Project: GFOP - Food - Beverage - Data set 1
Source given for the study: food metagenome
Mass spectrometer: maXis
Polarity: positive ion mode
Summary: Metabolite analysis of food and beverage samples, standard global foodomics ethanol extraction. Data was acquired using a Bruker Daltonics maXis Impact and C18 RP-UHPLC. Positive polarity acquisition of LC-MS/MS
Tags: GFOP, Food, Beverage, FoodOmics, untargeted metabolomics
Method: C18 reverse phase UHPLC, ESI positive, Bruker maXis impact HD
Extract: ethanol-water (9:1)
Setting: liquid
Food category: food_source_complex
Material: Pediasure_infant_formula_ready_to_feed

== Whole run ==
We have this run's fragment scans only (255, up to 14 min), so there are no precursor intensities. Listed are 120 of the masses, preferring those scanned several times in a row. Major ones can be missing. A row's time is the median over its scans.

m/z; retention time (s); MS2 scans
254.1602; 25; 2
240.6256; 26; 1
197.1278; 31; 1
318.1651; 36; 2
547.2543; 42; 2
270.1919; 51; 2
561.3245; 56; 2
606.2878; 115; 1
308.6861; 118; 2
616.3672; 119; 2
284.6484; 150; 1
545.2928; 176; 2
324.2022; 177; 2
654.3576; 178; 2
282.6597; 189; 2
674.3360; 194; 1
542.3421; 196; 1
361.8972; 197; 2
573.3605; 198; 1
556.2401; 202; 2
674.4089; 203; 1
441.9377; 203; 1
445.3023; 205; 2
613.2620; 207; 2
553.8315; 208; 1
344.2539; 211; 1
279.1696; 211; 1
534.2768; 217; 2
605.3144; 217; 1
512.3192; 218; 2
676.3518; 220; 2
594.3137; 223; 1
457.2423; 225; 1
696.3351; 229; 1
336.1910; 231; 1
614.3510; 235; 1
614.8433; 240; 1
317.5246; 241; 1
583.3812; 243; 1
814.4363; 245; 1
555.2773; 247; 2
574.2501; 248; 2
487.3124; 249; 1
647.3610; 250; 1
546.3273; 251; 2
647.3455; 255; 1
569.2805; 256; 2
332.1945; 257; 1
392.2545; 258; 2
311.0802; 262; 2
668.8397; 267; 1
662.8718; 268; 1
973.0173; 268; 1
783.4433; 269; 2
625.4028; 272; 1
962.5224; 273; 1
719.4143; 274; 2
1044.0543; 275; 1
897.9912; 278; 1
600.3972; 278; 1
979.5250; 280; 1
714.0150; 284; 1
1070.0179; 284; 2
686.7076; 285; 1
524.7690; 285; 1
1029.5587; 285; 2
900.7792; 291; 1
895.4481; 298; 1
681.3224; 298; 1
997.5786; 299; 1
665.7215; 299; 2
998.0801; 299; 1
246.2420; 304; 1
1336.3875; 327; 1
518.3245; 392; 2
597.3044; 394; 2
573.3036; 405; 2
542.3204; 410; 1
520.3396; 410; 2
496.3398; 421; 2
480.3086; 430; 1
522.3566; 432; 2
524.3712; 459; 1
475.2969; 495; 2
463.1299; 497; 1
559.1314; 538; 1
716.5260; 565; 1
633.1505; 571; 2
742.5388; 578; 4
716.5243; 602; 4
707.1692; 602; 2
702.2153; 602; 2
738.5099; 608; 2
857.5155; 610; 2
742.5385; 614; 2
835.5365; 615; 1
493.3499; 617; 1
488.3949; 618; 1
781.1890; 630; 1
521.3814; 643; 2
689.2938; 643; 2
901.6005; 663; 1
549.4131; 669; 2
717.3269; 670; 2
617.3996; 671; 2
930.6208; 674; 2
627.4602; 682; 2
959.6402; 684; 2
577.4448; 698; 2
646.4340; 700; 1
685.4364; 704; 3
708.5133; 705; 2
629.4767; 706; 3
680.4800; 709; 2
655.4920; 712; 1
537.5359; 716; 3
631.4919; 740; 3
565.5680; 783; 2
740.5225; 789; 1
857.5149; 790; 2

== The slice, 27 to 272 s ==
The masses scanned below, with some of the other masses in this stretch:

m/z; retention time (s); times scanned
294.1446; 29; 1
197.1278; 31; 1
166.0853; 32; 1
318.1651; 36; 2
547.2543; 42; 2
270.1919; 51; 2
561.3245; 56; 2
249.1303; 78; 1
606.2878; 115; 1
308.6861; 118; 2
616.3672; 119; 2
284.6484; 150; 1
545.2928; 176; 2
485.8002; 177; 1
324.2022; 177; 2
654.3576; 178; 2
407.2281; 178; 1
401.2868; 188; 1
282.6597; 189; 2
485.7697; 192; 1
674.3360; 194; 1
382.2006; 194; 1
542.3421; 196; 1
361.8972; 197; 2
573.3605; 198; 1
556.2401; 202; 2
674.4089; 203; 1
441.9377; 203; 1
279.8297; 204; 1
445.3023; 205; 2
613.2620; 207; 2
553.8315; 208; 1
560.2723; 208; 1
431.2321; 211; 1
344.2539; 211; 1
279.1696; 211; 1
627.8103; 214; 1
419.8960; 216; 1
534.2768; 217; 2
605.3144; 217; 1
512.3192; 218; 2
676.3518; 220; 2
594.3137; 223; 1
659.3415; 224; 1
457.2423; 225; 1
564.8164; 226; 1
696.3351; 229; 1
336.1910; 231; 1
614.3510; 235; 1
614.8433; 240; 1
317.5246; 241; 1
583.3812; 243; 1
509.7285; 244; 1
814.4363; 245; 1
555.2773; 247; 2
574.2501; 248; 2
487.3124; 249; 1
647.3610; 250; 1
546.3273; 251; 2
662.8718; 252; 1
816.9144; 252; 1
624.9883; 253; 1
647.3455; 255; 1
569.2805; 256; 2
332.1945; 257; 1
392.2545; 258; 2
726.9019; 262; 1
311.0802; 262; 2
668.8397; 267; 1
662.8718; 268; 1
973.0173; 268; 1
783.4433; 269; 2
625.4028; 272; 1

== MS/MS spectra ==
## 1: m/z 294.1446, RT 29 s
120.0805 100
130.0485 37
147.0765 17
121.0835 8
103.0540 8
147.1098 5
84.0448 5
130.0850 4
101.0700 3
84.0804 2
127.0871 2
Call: Likely Phe-Gln, NC(=O)CCC(NC(=O)C(N)Cc1ccccc1)C(=O)O or a close isomer (C14H19N3O4, [M+H]+). Likely class: Carboxylic acids and derivatives.
Assigned peaks: 147.0765: C5H11N2O3+; 130.0485: C5H8NO3+; 120.0805: C8H10N+; 103.0540: C8H7+; 84.0448: C4H6NO+

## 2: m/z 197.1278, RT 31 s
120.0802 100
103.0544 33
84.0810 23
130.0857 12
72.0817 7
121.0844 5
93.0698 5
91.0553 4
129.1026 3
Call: [M+NH4]+ of C10H13NO2; a weak lead is Methyl l-phenylalaninate, COC(=O)C(N)Cc1ccccc1 or something close to it.
Assigned peaks: 130.0857: C6H12NO2+ loss of C4H5N; 120.0802: C8H10N+ loss of C2H7NO2; 103.0544: C8H7+; 93.0698: C7H9+; 84.0810: C5H10N+
Structure candidates for C10H13NO2 [M+NH4]+, most likely first: Methyl l-phenylalaninate, COC(=O)C(N)Cc1ccccc1 (0.43); N-(2-hydroxy-2-phenylethyl)acetamide, CC(=O)NCC(O)c1ccccc1 (0.04); not listed (0.53)

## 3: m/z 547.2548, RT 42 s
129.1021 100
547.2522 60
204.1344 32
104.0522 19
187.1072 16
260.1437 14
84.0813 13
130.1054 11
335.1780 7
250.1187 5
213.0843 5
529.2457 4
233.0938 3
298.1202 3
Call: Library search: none. No formula scored well. Fragments with one fitting formula: 129.1021 C6H13N2O+, 84.0813 C5H10N+.

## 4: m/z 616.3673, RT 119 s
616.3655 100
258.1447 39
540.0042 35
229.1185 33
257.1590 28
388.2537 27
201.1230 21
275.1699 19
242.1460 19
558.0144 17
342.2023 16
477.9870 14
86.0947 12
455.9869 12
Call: [M+H]+ of C27H49N7O9; a weak lead is CCC(C)C(NC(=O)C(CC(=O)O)NC(=O)C(N)CC(C)C)C(=O)NC(CCC(N)=O)C(=O)NC(CCCCN)C(=O)O or something close to it.
Assigned peaks: 616.3655: C27H50N7O9+ (precursor); 388.2537: C17H34N5O5+; 342.2023: C16H28N3O5+; 275.1699: C11H23N4O4+; 257.1590: C11H21N4O3+; 242.1460: C6H20N5O5+; 201.1230: C9H17N2O3+

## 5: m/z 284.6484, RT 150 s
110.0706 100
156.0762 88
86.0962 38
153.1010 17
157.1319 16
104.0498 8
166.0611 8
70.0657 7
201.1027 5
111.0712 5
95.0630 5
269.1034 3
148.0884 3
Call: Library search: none. No formula scored well. Fragments with one fitting formula: 70.0657 C4H8N+.

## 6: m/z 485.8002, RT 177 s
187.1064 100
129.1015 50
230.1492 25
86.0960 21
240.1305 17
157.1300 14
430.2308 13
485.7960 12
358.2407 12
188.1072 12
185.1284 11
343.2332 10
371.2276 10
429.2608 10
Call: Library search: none. No formula scored well. Fragments with one fitting formula: 86.0960 C5H12N+. Possible markers: 86.0960 (leucine or isoleucine immonium).

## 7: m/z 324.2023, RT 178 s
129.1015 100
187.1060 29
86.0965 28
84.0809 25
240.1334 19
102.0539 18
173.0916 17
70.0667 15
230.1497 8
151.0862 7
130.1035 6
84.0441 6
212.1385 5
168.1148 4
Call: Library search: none. Candidate ion formulas, none certain: C15H26N5O3+ 0.10. Fragments with one fitting formula: 173.0916 C7H13N2O3+, 151.0862 C8H11N2O+, 102.0539 C4H8NO2+, 86.0965 C5H12N+, 84.0809 C5H10N+, 84.0441 C4H6NO+. Possible markers: 86.0965 (leucine or isoleucine immonium), 84.0809 (lysine or pipecolate immonium).

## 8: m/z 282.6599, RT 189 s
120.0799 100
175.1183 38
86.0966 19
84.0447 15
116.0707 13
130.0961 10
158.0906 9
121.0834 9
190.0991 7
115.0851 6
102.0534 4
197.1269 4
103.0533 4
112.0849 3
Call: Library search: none. No formula scored well.

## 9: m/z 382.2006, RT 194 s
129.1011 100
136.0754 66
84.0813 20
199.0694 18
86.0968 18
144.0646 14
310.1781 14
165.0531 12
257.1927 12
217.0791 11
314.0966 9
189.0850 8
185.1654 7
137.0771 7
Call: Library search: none. No formula scored well. Fragments with one fitting formula: 144.0646 C6H10NO3+, 136.0754 C8H10NO+, 86.0968 C5H12N+, 84.0813 C5H10N+. Possible markers: 136.0754 (tyrosine immonium), 86.0968 (leucine or isoleucine immonium), 84.0813 (lysine or pipecolate immonium).

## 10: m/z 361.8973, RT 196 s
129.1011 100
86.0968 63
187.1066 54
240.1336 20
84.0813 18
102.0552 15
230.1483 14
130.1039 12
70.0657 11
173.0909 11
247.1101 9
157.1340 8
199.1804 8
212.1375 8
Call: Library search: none. No formula scored well. Fragments with one fitting formula: 102.0552 C4H8NO2+, 86.0968 C5H12N+, 84.0813 C5H10N+, 70.0657 C4H8N+. Possible markers: 86.0968 (leucine or isoleucine immonium), 84.0813 (lysine or pipecolate immonium).

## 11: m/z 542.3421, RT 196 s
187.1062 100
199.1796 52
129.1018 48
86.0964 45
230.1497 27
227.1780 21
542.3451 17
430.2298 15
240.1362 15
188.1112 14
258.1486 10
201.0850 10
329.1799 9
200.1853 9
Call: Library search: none. No formula scored well. Fragments with one fitting formula: 86.0964 C5H12N+. Possible markers: 86.0964 (leucine or isoleucine immonium).

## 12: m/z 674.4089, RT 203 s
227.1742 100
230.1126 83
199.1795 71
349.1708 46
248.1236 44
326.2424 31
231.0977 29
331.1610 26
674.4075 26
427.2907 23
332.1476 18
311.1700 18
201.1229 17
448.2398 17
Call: [M+H]+ of C30H55N7O10; a weak lead is CCC(C)C(NC(=O)C(N)CC(C)C)C(=O)NC(C(=O)NC(C(=O)NC(CCC(N)=O)C(=O)NC(C(=O)O)C(C)O)C(C)O)C(C)C or something close to it.
Assigned peaks: 674.4075: C30H56N7O10+ (precursor); 448.2398: C18H34N5O8+; 349.1708: C13H25N4O7+; 332.1476: C18H22NO5+; 331.1610: C13H23N4O6+; 326.2424: C17H32N3O3+; 230.1126: C9H16N3O4+; 227.1742: C12H23N2O2+; 201.1229: C9H17N2O3+; 199.1795: C11H23N2O+
Structure candidates for C30H55N7O10 [M+H]+, most likely first: CCC(C)C(NC(=O)C(N)CC(C)C)C(=O)NC(C(=O)NC(C(=O)NC(CCC(N)=O)C(=O)NC(C(=O)O)C(C)O)C(C)O)C(C)C (0.26); CCC(C)C(N)C(=O)NC(C(=O)NC(C(=O)NC(C(=O)NC(CCC(N)=O)C(=O)NC(C(=O)O)C(C)O)C(C)O)C(C)C)C(C)CC (0.24); CC(C)CC(N)C(=O)NC(CC(C)C)C(=O)NC(C(=O)NC(C(=O)NC(CCC(N)=O)C(=O)NC(C(=O)O)C(C)O)C(C)O)C(C)C (in silico) (0.03); not listed (0.47)

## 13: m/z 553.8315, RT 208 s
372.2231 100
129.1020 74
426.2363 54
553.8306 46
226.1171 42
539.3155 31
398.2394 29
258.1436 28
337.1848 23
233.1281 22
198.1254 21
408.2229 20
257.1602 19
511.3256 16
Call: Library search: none. No formula scored well. Fragments with one fitting formula: 129.1020 C6H13N2O+.

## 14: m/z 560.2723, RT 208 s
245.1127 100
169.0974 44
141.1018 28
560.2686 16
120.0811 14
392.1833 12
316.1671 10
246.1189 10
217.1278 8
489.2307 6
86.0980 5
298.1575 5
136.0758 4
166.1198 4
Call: Likely CC(N)C(=O)N1CCCC1C(=O)NC(Cc1ccccc1)C(=O)N1CCCC1C(=O)NC(CCC(=O)O)C(=O)O or a close isomer (C27H37N5O8, [M+H]+).
Assigned peaks: 560.2686: C27H38N5O8+ (precursor); 489.2307: C24H33N4O7+ loss of C3H5NO; 392.1833: C24H26NO4+; 298.1575: C22H20N+; 245.1127: C10H17N2O5+; 217.1278: C8H17N4O3+; 169.0974: C8H13N2O2+; 141.1018: C7H13N2O+; 136.0758: C8H10NO+; 120.0811: C8H10N+

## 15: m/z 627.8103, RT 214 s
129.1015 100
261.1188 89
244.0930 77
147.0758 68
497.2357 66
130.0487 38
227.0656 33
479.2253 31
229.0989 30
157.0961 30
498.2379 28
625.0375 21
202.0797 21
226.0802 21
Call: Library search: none. No formula scored well. Fragments with one fitting formula: 147.0758 C5H11N2O3+, 130.0487 C5H8NO3+.

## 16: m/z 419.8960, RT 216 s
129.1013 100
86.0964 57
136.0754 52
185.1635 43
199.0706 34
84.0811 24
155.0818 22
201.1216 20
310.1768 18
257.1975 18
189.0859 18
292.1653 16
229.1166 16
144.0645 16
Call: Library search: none. No formula scored well. Fragments with one fitting formula: 144.0645 C6H10NO3+, 136.0754 C8H10NO+, 86.0964 C5H12N+, 84.0811 C5H10N+. Possible markers: 136.0754 (tyrosine immonium), 86.0964 (leucine or isoleucine immonium), 84.0811 (lysine or pipecolate immonium).

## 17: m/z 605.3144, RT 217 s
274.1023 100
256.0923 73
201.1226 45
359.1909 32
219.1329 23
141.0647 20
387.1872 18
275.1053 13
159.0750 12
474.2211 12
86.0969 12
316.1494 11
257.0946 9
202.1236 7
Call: [M+H]+ of C25H44N6O11; a weak lead is CCC(C)C(NC(=O)C(CC(=O)O)NC(=O)C(CO)NC(=O)C(C)N)C(=O)NC(CO)C(=O)NC(CC(C)C)C(=O)O or something close to it.
Assigned peaks: 474.2211: C24H32N3O7+; 387.1872: C16H27N4O7+; 316.1494: C13H22N3O6+; 274.1023: C10H16N3O6+; 256.0923: C10H14N3O5+; 219.1329: C9H19N2O4+; 201.1226: C9H17N2O3+; 159.0750: C6H11N2O3+; 141.0647: C6H9N2O2+; 86.0969: C5H12N+
Structure candidates for C25H44N6O11 [M+H]+, most likely first: CCC(C)C(NC(=O)C(CC(=O)O)NC(=O)C(CO)NC(=O)C(C)N)C(=O)NC(CO)C(=O)NC(CC(C)C)C(=O)O (0.16); CCC(C)C(NC(=O)C(CO)NC(=O)C(NC(=O)C(CC(=O)O)NC(=O)C(CO)NC(=O)C(C)N)C(C)CC)C(=O)O (in silico) (0.03); not listed (0.81)

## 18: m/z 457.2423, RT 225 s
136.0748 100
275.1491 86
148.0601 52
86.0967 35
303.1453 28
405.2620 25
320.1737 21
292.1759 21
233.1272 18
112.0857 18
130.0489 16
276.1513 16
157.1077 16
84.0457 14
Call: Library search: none. No formula scored well. Fragments with one fitting formula: 157.1077 C6H13N4O+, 130.0489 C5H8NO3+, 112.0857 C5H10N3+, 86.0967 C5H12N+. Possible markers: 86.0967 (leucine or isoleucine immonium).

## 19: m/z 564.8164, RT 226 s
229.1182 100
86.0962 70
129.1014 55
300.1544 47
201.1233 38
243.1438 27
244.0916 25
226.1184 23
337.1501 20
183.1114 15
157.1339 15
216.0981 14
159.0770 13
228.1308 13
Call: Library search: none. No formula scored well. Fragments with one fitting formula: 157.1339 C8H17N2O+, 86.0962 C5H12N+. Possible markers: 86.0962 (leucine or isoleucine immonium).

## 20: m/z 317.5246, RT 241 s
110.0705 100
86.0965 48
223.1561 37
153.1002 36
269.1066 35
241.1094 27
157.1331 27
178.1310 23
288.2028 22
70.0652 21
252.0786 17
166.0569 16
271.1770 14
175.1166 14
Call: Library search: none. No formula scored well. Fragments with one fitting formula: 110.0705 C5H8N3+, 86.0965 C5H12N+, 70.0652 C4H8N+. Possible markers: 110.0705 (histidine immonium), 86.0965 (leucine or isoleucine immonium), 70.0652 (proline immonium).

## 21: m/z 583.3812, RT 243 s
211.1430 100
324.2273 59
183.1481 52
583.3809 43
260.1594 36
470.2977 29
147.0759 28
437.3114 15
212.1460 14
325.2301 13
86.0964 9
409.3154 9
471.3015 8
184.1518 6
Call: [M+H]+ of C28H50N6O7; a weak lead is CC(C)CC(N)C(=O)N1CCCC1C(=O)NC(CC(C)C)C(=O)NC(CC(C)C)C(=O)NC(CCC(N)=O)C(=O)O or something close to it.
Assigned peaks: 583.3809: C28H51N6O7+ (precursor); 437.3114: C23H41N4O4+; 324.2273: C17H30N3O3+; 260.1594: C11H22N3O4+; 211.1430: C11H19N2O2+; 183.1481: C10H19N2O+; 147.0759: C5H11N2O3+; 86.0964: C5H12N+
Structure candidates for C28H50N6O7 [M+H]+, most likely first: CC(C)CC(N)C(=O)N1CCCC1C(=O)NC(CC(C)C)C(=O)NC(CC(C)C)C(=O)NC(CCC(N)=O)C(=O)O (0.11); not listed (0.89)

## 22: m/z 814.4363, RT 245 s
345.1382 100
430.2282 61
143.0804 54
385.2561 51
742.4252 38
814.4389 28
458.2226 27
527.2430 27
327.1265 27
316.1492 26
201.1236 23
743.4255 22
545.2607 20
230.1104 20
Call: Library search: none. No formula scored well. Fragments with one fitting formula: 143.0804 C6H11N2O2+.

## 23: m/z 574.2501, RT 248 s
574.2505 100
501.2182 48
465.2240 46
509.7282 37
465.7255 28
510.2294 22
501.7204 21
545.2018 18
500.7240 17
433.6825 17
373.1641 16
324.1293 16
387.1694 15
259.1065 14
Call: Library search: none. No formula scored well.

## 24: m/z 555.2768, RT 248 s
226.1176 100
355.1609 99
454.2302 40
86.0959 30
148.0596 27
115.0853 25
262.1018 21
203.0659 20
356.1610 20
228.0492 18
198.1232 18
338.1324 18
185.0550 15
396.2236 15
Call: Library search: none. No formula scored well. Fragments with one fitting formula: 86.0959 C5H12N+. Possible markers: 86.0959 (leucine or isoleucine immonium).

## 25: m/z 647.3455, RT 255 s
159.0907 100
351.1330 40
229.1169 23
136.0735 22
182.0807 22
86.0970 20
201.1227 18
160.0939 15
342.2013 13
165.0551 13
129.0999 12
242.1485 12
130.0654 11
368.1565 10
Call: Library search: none. No formula scored well. Fragments with one fitting formula: 159.0907 C10H11N2+, 130.0654 C9H8N+, 86.0970 C5H12N+. Possible markers: 159.0907 (tryptophan immonium), 86.0970 (leucine or isoleucine immonium).

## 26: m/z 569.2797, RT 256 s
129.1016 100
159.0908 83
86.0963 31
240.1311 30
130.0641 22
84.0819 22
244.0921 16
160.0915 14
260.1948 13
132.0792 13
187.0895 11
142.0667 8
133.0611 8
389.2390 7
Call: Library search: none. No formula scored well. Fragments with one fitting formula: 159.0908 C10H11N2+, 130.0641 C9H8N+, 86.0963 C5H12N+. Possible markers: 159.0908 (tryptophan immonium), 130.0641 (indole methylene), 86.0963 (leucine or isoleucine immonium).

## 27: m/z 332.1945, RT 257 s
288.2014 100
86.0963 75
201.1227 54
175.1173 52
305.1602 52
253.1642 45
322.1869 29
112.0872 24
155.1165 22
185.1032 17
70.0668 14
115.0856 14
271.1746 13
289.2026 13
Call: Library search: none. No formula scored well. Fragments with one fitting formula: 115.0856 C5H11N2O+, 86.0963 C5H12N+. Possible markers: 86.0963 (leucine or isoleucine immonium).

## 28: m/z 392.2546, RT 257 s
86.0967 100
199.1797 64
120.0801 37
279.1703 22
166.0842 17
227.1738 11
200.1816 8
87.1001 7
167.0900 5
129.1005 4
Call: C21H34N3O4+; most likely C21H33N3O4 as [M+H]+. No structure assigned.
Assigned peaks: 279.1703: C15H23N2O3+; 227.1738: C12H23N2O2+; 199.1797: C11H23N2O+; 120.0801: C8H10N+; 86.0967: C5H12N+
Structure candidates for C21H33N3O4 [M+H]+, most likely first: Leu-Leu-Phe, CC(C)CC(N)C(=O)NC(CC(C)C)C(=O)NC(Cc1ccccc1)C(=O)O (0.14); Ile-Leu-Phe, CCC(C)C(N)C(=O)NC(CC(C)C)C(=O)NC(Cc1ccccc1)C(=O)O (0.05); Ile-Ile-Phe, CCC(C)C(N)C(=O)NC(C(=O)NC(Cc1ccccc1)C(=O)O)C(C)CC (0.04); Leu-Ile-Phe, CCC(C)C(NC(=O)C(N)CC(C)C)C(=O)NC(Cc1ccccc1)C(=O)O (0.03); not listed (0.74)

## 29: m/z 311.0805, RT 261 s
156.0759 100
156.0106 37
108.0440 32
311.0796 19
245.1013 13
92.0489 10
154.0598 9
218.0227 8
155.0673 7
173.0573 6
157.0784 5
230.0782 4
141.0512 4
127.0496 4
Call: [M+H]+ of C12H14N4O4S, probably Sulfadimethoxine, COc1cc(NS(=O)(=O)c2ccc(N)cc2)nc(OC)n1. Likely class: Benzene and substituted derivatives.
Assigned peaks: 311.0796: C12H15N4O4S+ (precursor); 245.1013: C12H13N4O2+ loss of H2O2S; 218.0227: C6H8N3O4S+ loss of C6H7N; 156.0759: C6H10N3O2+; 156.0106: C6H6NO2S+; 154.0598: C6H8N3O2+; 108.0440: C6H6NO+; 92.0489: C6H6N+
Structure candidates for C12H14N4O4S [M+H]+, most likely first: Sulfadimethoxine, COc1cc(NS(=O)(=O)c2ccc(N)cc2)nc(OC)n1 (0.79); sulphamoprine, COc1cc(OC)nc(NS(=O)(=O)c2ccc(N)cc2)n1 (0.09); Sulfadoxine, COc1ncnc(NS(=O)(=O)c2ccc(N)cc2)c1OC (0.05); not listed (0.07)

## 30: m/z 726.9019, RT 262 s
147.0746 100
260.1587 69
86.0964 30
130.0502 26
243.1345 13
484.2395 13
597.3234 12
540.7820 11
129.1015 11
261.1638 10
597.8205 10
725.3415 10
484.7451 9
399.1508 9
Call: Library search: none. No formula scored well. Fragments with one fitting formula: 130.0502 C5H8NO3+, 86.0964 C5H12N+. Possible markers: 86.0964 (leucine or isoleucine immonium).

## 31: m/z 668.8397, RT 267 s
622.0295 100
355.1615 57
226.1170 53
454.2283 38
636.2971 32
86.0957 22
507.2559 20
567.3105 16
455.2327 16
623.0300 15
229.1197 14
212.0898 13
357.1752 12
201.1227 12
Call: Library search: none. No formula scored well. Fragments with one fitting formula: 86.0957 C5H12N+. Possible markers: 86.0957 (leucine or isoleucine immonium).

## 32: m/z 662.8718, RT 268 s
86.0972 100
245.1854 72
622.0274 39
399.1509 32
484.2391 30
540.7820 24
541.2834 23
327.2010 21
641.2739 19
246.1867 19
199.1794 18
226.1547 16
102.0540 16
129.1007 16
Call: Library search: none. No formula scored well. Fragments with one fitting formula: 102.0540 C4H8NO2+.

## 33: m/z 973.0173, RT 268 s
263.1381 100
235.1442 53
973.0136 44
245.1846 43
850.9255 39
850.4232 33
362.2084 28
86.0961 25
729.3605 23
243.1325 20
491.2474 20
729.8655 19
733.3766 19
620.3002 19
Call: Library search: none. No formula scored well. Fragments with one fitting formula: 86.0961 C5H12N+. Possible markers: 86.0961 (leucine or isoleucine immonium).

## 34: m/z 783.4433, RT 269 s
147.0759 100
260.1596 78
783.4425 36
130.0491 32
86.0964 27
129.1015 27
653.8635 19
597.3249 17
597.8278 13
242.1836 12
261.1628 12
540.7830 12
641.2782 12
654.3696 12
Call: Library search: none. No formula scored well. Fragments with one fitting formula: 147.0759 C5H11N2O3+, 130.0491 C5H8NO3+, 86.0964 C5H12N+. Possible markers: 86.0964 (leucine or isoleucine immonium).

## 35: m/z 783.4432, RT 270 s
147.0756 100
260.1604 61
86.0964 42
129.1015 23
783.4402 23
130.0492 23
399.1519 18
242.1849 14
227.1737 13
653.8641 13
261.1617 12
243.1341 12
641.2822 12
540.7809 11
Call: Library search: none. No formula scored well. Fragments with one fitting formula: 147.0756 C5H11N2O3+, 130.0492 C5H8NO3+, 86.0964 C5H12N+. Possible markers: 86.0964 (leucine or isoleucine immonium).

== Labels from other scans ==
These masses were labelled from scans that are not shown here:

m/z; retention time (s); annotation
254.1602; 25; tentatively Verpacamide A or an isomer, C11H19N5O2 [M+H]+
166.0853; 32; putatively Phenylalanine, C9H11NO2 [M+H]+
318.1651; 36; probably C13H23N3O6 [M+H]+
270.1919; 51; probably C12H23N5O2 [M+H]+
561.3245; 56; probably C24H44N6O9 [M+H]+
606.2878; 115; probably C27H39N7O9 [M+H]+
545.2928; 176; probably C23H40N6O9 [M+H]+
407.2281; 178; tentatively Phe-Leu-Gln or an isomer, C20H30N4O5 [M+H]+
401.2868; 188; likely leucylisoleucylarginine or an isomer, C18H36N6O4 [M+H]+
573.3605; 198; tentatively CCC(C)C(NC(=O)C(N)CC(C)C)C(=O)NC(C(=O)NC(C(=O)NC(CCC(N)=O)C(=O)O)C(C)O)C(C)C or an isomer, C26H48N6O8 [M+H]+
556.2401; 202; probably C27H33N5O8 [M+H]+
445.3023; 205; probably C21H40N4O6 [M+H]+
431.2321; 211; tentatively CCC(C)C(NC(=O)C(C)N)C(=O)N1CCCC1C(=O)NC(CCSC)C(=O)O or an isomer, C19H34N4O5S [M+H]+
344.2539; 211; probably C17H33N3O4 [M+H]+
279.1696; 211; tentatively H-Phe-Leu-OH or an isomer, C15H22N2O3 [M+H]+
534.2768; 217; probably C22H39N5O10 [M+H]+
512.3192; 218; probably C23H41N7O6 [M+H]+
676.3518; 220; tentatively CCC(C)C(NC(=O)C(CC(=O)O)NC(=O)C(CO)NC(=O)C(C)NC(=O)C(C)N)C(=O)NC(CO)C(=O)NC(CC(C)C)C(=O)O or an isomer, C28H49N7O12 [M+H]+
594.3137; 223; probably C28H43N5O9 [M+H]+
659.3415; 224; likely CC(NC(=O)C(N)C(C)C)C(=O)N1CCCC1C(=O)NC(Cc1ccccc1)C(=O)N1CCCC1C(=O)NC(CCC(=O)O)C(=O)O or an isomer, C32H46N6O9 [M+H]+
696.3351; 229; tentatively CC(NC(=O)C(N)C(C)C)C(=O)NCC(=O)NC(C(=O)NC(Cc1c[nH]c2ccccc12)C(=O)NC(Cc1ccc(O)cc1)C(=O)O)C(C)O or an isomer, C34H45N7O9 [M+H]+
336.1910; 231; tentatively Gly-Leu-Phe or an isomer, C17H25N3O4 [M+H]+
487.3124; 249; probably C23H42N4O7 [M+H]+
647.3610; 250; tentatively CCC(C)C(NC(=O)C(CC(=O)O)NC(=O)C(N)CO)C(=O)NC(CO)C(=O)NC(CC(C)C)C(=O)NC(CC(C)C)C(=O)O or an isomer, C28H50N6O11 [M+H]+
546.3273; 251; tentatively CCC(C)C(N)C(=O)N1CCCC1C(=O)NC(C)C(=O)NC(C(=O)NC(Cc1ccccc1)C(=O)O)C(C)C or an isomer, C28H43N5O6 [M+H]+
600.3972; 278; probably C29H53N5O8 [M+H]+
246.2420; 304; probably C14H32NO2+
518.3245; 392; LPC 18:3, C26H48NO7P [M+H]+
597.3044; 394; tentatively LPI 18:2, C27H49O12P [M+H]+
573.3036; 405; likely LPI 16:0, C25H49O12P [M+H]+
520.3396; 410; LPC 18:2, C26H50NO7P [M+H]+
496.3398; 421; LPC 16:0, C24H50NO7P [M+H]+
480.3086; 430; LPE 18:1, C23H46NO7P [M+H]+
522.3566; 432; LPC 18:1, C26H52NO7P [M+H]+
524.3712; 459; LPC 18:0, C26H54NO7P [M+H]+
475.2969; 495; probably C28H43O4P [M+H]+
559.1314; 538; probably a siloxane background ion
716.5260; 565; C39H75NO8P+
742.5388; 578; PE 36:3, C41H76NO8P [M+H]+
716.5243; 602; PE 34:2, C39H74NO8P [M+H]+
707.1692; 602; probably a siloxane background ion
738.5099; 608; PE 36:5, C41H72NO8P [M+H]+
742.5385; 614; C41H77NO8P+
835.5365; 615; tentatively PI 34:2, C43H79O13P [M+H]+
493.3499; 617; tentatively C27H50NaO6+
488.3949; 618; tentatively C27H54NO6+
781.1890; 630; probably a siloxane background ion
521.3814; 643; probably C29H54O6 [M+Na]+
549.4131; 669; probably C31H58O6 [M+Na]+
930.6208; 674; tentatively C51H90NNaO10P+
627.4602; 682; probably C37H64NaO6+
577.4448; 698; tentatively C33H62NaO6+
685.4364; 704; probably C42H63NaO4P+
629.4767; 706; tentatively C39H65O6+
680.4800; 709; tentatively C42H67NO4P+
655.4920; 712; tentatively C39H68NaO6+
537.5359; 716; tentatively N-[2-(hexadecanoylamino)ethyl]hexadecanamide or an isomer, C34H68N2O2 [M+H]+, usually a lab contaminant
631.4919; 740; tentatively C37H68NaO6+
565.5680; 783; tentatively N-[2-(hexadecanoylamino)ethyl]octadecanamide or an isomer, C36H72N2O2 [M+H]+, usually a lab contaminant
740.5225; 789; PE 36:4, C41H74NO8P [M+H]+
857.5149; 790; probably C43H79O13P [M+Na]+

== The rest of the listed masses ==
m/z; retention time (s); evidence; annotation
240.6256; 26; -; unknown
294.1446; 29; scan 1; likely Phe-Gln or an isomer, C14H19N3O4 [M+H]+
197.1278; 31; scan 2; tentatively Methyl l-phenylalaninate or an isomer, C10H13NO2 [M+NH4]+
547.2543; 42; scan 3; unknown
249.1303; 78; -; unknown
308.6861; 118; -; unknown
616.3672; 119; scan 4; tentatively CCC(C)C(NC(=O)C(CC(=O)O)NC(=O)C(N)CC(C)C)C(=O)NC(CCC(N)=O)C(=O)NC(CCCCN)C(=O)O or an isomer, C27H49N7O9 [M+H]+
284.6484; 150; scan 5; unknown
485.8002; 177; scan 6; unknown
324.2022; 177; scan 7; unknown
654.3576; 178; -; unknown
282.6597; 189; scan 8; unknown
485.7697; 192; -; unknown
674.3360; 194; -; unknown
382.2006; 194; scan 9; unknown
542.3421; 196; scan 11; unknown
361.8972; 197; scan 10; unknown
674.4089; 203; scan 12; tentatively CCC(C)C(NC(=O)C(N)CC(C)C)C(=O)NC(C(=O)NC(C(=O)NC(CCC(N)=O)C(=O)NC(C(=O)O)C(C)O)C(C)O)C(C)C or an isomer, C30H55N7O10 [M+H]+
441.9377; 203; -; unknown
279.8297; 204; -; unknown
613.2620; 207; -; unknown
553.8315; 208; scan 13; unknown
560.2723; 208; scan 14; likely CC(N)C(=O)N1CCCC1C(=O)NC(Cc1ccccc1)C(=O)N1CCCC1C(=O)NC(CCC(=O)O)C(=O)O or an isomer, C27H37N5O8 [M+H]+
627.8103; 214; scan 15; unknown
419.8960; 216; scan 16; unknown
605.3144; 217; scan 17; tentatively CCC(C)C(NC(=O)C(CC(=O)O)NC(=O)C(CO)NC(=O)C(C)N)C(=O)NC(CO)C(=O)NC(CC(C)C)C(=O)O or an isomer, C25H44N6O11 [M+H]+
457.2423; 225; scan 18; unknown
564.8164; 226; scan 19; unknown
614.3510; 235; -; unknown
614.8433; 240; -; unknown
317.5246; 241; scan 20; unknown
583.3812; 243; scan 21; tentatively CC(C)CC(N)C(=O)N1CCCC1C(=O)NC(CC(C)C)C(=O)NC(CC(C)C)C(=O)NC(CCC(N)=O)C(=O)O or an isomer, C28H50N6O7 [M+H]+
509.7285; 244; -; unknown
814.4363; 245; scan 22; unknown
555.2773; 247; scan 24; unknown
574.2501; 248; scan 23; unknown
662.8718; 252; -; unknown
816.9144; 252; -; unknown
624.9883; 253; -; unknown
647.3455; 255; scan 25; unknown
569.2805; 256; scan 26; unknown
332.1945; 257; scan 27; unknown
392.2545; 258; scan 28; probably C21H33N3O4 [M+H]+
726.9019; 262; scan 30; unknown
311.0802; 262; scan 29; likely Sulfadimethoxine, C12H14N4O4S [M+H]+, often an added standard
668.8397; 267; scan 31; unknown
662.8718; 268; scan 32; unknown
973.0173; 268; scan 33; unknown
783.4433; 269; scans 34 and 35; unknown
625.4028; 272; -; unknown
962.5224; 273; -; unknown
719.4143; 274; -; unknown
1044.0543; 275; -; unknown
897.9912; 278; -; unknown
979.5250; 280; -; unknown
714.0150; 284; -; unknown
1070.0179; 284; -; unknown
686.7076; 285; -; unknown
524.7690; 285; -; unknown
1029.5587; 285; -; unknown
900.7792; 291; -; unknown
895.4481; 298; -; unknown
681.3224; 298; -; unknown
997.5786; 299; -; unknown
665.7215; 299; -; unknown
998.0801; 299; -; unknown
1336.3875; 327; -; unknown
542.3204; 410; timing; probably [M+Na]+ of the molecule that gives 520.3396 (LPC 18:2)
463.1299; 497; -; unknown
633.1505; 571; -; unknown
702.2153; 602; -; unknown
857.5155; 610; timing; probably [M+Na]+ of the molecule that gives 835.5365 (tentatively PI 34:2)
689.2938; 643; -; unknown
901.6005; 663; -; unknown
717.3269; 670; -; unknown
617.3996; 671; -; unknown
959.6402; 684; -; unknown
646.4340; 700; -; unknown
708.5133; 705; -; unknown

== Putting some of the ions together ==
- At 410 s, 2 masses probably come from one molecule, LPC 18:2 (C26H50NO7P): 520.3396 [M+H]+ and 542.3204 [M+Na]+.
- At 615 s, 2 masses probably come from one molecule, tentatively PI 34:2 (C43H79O13P): 835.5365 [M+H]+ and 857.5155 [M+Na]+.